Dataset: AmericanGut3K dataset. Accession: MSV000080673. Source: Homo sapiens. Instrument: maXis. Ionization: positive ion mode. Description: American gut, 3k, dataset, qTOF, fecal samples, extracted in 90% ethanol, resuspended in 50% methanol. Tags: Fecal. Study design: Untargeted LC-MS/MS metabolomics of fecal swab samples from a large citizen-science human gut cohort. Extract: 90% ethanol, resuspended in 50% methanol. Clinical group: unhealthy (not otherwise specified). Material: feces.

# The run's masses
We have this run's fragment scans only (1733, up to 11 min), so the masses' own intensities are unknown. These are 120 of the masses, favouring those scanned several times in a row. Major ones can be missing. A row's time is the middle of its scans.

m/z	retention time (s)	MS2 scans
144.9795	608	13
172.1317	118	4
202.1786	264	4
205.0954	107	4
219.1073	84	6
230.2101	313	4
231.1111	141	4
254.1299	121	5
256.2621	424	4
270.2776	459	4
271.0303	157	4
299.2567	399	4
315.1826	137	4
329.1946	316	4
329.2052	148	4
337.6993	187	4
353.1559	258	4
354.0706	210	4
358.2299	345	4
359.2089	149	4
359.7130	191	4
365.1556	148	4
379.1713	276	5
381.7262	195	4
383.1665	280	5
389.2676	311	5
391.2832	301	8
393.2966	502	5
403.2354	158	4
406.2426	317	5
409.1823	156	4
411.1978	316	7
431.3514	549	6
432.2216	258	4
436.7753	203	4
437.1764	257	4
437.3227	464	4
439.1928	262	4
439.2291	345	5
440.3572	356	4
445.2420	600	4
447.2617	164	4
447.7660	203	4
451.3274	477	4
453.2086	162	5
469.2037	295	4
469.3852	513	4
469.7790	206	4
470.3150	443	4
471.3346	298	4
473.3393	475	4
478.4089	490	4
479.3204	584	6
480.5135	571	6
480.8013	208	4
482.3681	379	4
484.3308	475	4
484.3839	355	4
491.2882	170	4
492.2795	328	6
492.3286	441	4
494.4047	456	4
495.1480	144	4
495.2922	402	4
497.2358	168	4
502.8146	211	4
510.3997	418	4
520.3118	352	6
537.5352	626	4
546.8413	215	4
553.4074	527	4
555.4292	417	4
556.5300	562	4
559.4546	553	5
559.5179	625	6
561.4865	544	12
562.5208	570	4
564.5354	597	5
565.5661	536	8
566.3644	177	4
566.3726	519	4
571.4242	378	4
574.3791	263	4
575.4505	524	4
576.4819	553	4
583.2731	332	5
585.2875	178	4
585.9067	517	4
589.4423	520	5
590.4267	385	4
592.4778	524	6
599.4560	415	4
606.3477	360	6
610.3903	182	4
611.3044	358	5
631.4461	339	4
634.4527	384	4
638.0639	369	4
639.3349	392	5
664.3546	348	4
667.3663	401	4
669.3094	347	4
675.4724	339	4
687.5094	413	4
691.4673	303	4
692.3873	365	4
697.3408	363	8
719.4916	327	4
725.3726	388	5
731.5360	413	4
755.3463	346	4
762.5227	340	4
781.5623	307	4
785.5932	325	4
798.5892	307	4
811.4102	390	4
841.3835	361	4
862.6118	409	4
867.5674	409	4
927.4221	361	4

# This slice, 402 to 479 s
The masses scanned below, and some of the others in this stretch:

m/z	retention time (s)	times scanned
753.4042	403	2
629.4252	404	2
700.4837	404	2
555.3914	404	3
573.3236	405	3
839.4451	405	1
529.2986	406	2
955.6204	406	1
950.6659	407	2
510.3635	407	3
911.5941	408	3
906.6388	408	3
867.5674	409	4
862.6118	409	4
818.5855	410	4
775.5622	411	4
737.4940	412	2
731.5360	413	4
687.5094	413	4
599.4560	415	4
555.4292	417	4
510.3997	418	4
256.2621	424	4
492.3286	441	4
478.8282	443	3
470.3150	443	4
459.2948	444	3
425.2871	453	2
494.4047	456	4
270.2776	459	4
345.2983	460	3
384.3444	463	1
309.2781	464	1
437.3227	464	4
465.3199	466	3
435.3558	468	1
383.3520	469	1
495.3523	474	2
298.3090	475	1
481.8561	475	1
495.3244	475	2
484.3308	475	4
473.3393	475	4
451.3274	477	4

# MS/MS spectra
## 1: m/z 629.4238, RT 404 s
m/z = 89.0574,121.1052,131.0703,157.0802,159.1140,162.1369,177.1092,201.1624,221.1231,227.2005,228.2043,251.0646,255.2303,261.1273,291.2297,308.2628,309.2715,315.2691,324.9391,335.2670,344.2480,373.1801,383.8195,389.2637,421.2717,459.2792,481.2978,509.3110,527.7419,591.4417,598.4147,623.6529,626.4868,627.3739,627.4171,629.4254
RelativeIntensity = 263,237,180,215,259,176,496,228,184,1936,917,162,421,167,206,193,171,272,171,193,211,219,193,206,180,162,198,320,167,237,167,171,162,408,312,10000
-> Best ion formula, uncertain: C34H61O10+. A better scan would help confirm this.

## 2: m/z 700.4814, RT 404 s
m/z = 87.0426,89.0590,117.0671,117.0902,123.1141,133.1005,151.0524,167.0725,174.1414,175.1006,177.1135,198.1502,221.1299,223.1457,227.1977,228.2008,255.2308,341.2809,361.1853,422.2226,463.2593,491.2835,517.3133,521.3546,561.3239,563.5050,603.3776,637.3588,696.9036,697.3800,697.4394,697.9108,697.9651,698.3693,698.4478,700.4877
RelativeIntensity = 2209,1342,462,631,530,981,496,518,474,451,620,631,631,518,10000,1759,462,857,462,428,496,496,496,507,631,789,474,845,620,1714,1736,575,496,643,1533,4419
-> Composition C34H70NO13+; not identified further. A better scan would help confirm this. Much of the strong signal is not assigned to this ion.

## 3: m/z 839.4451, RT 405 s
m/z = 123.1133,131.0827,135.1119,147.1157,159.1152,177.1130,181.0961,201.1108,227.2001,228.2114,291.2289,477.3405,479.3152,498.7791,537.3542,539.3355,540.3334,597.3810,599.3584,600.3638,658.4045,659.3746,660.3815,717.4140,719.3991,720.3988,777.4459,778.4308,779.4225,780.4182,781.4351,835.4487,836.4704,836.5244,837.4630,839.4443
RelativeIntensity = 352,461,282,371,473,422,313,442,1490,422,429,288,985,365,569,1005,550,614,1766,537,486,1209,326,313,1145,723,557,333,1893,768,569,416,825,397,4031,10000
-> Best ion formula, uncertain: C41H68NaO16+. A better scan would help confirm this.

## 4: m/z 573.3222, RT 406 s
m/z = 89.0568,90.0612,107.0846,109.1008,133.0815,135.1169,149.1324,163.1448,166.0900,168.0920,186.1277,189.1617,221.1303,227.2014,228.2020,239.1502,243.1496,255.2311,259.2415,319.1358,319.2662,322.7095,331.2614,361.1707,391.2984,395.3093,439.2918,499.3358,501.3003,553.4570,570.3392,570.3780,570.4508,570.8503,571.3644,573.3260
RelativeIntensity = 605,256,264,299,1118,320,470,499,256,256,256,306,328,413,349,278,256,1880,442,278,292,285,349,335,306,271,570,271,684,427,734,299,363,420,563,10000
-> By mass alone: 149.1324 C11H17+, 135.1169 C10H15+, 109.1008 C8H13+, 107.0846 C8H11+. No formula scored well. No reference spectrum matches.

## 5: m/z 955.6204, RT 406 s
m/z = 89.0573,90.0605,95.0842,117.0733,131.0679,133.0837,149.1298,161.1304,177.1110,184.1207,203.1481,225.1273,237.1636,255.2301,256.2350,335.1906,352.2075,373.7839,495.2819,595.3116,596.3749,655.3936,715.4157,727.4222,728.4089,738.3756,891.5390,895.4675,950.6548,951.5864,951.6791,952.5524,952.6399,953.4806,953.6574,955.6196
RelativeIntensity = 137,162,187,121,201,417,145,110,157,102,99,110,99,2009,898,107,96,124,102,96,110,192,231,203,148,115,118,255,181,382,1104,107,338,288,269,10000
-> Composition C46H92NaO18+; not identified further. This ion alone may not settle the call.

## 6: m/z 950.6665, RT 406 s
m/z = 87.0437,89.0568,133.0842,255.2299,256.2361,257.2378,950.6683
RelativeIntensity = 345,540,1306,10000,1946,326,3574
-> [M+NH4]+ of C46H92O18; probably CCCCCCCCCCCCCC(=O)OCCOCCOCCOCCOCCOCCOCCOCCOCCOCCOCCOCCOCCOCCOCCOCCO or a near isomer.
Assigned peaks: 255.2299 = C16H31O2+; 950.6683 = C46H96NO18+ (precursor)

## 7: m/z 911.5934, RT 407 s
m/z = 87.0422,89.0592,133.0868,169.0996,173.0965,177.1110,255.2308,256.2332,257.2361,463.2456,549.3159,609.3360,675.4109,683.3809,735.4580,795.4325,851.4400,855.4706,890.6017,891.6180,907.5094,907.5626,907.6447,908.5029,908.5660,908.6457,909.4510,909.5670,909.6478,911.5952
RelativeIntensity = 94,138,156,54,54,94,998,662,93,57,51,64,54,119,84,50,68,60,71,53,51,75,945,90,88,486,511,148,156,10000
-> [M+Na]+ of C44H88O17; probably CCCCCCCCCCCCCC(=O)OCCOCCOCCOCCOCCOCCOCCOCCOCCOCCOCCOCCOCCOCCOCCO or a near isomer.

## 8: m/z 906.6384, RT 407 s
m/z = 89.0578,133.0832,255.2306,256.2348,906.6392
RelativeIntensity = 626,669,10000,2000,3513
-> Appears at about the same time as scan 7, and the two masses fit one molecule, C44H88O17, as [M+Na]+ there and [M+NH4]+ here. Going by this scan only: [2M+NH4]+ of C31H40O2; best candidate, uncertain: Menaquinone-4, CC(C)=CCCC(C)=CCCC(C)=CCCC(C)=CCC1=C(C)C(=O)c2ccccc2C1=O. This ion alone may not settle the call.
Assigned peaks: 255.2306 = C16H31O2+; 906.6392 = C62H84NO4+ (precursor)

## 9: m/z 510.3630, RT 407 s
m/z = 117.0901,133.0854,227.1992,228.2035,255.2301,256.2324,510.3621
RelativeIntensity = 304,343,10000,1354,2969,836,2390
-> Best ion formula, uncertain: C25H52NO9+.
Candidates for C25H48O9 [M+NH4]+, with the chance of each: CCCCCCCCCCCC(=O)OCCOCCOCCOCCOCCOCC(=O)OC, p=0.42; CCCCCCCCCCCC(=O)OCCOCCOCCOCCOCCOCCC(=O)O, p=0.12; none of these, p=0.46
Assigned peaks: 227.1992 = C14H27O2+; 255.2301 = C16H31O2+; 510.3621 = C25H52NO9+ (precursor)

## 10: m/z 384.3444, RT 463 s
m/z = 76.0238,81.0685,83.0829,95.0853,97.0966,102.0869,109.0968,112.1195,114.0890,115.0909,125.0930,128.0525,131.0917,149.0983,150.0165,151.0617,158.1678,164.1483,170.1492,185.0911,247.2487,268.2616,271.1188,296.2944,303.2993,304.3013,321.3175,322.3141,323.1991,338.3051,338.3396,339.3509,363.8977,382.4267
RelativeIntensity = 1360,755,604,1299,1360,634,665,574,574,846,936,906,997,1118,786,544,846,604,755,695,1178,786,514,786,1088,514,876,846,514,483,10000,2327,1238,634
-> Likely formula C23H45NO3 ([M+H]+, ion C23H46NO3+). A better scan would help confirm this.
Assigned peaks: 95.0853 = C7H11+; 268.2616 = C17H34NO+; 296.2944 = C19H38NO+; 338.3051 = C21H40NO2+; 338.3396 = C22H44NO+

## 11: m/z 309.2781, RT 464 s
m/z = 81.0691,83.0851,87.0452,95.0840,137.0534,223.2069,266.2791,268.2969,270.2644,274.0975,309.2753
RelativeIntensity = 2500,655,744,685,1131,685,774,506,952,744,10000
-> By mass alone: 83.0851 C6H11+, 81.0691 C6H9+. No formula scored well. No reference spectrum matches.

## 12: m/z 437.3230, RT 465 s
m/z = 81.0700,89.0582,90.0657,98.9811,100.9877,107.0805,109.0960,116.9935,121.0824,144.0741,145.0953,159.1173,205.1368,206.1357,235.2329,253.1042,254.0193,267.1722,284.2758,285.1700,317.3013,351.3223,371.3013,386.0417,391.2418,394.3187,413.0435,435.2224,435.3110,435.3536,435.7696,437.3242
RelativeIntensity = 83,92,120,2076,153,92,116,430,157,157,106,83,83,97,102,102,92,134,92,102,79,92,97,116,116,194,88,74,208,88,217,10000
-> Best ion formula, uncertain: C24H46NaO5+. This ion alone may not settle the call.

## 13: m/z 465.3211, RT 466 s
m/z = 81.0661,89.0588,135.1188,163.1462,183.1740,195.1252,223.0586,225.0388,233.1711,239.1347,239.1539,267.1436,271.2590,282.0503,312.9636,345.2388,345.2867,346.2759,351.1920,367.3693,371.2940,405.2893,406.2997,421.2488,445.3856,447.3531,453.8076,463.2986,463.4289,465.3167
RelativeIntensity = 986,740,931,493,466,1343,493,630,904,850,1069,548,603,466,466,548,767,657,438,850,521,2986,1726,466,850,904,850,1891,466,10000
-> Best ion formula, uncertain: C27H45O6+. A better scan would help confirm this.

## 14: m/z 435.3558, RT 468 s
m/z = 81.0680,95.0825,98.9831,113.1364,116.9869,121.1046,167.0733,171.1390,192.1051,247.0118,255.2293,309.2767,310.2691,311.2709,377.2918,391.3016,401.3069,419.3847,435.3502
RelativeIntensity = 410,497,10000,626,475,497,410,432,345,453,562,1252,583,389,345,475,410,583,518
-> Best ion formula, uncertain: C24H48N2NaO3+. A better scan would help confirm this.
Candidates for C24H48N2O3 [M+Na]+, with the chance of each: 2-amino-6-(octadecanoylamino)hexanoic acid, CCCCCCCCCCCCCCCCCC(=O)NCCCCC(N)C(=O)O, p=0.34; none of these, p=0.66
Assigned peaks: 310.2691 = C17H37NNaO2+; 435.3502 = C24H48N2NaO3+ (precursor)

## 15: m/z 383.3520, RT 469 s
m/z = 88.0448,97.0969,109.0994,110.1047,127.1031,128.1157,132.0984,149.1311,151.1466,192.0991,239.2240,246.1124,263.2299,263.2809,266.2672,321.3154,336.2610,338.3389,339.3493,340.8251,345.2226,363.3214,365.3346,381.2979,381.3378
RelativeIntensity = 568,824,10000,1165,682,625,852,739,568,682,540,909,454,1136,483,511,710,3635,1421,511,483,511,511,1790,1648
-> Best ion formula, uncertain: C24H47O3+. A better scan would help confirm this. Much of the strong signal is not assigned to this ion.

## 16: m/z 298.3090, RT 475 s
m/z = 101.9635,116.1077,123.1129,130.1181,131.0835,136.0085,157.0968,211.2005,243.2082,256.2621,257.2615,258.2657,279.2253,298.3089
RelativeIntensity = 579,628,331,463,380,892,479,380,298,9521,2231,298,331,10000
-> Likely formula C19H39NO ([M+H]+, ion C19H40NO+). Likely class: Fatty Acyls. A better scan would help confirm this.
Assigned peaks: 116.1077 = C6H14NO+; 256.2621 = C16H34NO+; 298.3089 = C19H40NO+ (precursor)

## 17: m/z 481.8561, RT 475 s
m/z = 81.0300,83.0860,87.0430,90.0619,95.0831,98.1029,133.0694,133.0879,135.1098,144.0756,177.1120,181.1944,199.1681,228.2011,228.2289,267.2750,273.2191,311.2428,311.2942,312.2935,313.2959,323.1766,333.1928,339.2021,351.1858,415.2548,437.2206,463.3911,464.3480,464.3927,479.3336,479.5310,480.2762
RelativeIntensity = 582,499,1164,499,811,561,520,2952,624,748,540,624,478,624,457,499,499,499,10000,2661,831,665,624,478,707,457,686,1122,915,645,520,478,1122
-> By mass alone: 144.0756 C5H10N3O2+, 87.0430 C4H7O2+. No formula scored well. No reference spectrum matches.

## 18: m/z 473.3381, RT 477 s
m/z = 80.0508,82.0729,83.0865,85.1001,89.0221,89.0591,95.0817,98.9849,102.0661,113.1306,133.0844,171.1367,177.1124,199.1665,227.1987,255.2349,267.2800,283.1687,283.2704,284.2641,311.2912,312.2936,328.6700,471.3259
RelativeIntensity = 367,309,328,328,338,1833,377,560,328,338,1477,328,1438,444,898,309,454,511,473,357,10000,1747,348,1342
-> Best ion formula, uncertain: C28H45N2O4+. A better scan would help confirm this.

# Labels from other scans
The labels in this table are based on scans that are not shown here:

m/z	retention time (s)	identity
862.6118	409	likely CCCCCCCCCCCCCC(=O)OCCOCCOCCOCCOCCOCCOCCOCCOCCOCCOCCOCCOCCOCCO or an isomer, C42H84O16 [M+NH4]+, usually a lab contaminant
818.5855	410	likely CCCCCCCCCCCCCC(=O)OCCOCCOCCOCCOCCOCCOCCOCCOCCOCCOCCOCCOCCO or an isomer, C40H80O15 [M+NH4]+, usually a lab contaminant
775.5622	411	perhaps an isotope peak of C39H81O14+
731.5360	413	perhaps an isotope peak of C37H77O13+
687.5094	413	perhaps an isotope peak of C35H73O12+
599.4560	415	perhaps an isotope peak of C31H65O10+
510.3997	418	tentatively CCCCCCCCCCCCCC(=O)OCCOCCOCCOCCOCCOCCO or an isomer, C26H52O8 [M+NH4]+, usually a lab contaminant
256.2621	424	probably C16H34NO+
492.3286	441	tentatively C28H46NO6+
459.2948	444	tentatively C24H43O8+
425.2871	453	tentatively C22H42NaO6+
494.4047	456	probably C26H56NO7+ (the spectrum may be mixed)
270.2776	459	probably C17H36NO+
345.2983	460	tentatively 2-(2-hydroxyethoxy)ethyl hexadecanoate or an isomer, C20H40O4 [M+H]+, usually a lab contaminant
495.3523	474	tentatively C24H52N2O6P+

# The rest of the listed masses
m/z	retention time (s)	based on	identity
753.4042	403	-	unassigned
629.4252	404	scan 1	tentatively C34H61O10+
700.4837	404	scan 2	probably C34H70NO13+ (the spectrum may be mixed)
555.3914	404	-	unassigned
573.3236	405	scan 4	unassigned
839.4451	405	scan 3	tentatively C41H68NaO16+
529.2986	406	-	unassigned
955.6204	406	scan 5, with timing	probably [M+Na]+ of the molecule that gives 950.6659 (C46H92O18), usually a lab contaminant
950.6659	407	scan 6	likely CCCCCCCCCCCCCC(=O)OCCOCCOCCOCCOCCOCCOCCOCCOCCOCCOCCOCCOCCOCCOCCOCCO or an isomer, C46H92O18 [M+NH4]+, usually a lab contaminant
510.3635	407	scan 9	tentatively C25H52NO9+
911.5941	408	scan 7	likely CCCCCCCCCCCCCC(=O)OCCOCCOCCOCCOCCOCCOCCOCCOCCOCCOCCOCCOCCOCCOCCO or an isomer, C44H88O17 [M+Na]+, usually a lab contaminant
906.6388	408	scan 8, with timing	tentatively Menaquinone-4, C31H40O2 [2M+NH4]+, though it may just be [M+NH4]+ of the molecule that gives 911.5941 (C44H88O17), usually a lab contaminant
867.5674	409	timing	probably [M+Na]+ of the molecule that gives 862.6118 (C42H84O16), usually a lab contaminant
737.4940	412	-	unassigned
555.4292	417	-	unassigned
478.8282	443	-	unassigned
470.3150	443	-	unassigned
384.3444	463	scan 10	probably C23H45NO3 [M+H]+
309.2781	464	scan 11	unassigned
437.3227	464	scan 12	tentatively C24H46NaO5+
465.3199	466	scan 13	tentatively C27H45O6+
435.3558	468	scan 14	tentatively C24H48N2NaO3+
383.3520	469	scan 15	tentatively C24H47O3+ (the spectrum may be mixed)
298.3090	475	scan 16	probably C19H39NO [M+H]+
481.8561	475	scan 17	unassigned
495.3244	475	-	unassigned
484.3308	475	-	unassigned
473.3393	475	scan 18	tentatively C28H45N2O4+
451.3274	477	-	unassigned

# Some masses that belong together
- At 407 s, 2 masses probably come from one molecule, likely CCCCCCCCCCCCCC(=O)OCCOCCOCCOCCOCCOCCOCCOCCOCCOCCOCCOCCOCCOCCOCCOCCO or an isomer (C46H92O18), usually a lab contaminant: 950.6659 [M+NH4]+ and 955.6204 [M+Na]+.
- At 409 s, 2 masses probably come from one molecule, likely CCCCCCCCCCCCCC(=O)OCCOCCOCCOCCOCCOCCOCCOCCOCCOCCOCCOCCOCCOCCO or an isomer (C42H84O16), usually a lab contaminant: 862.6118 [M+NH4]+ and 867.5674 [M+Na]+.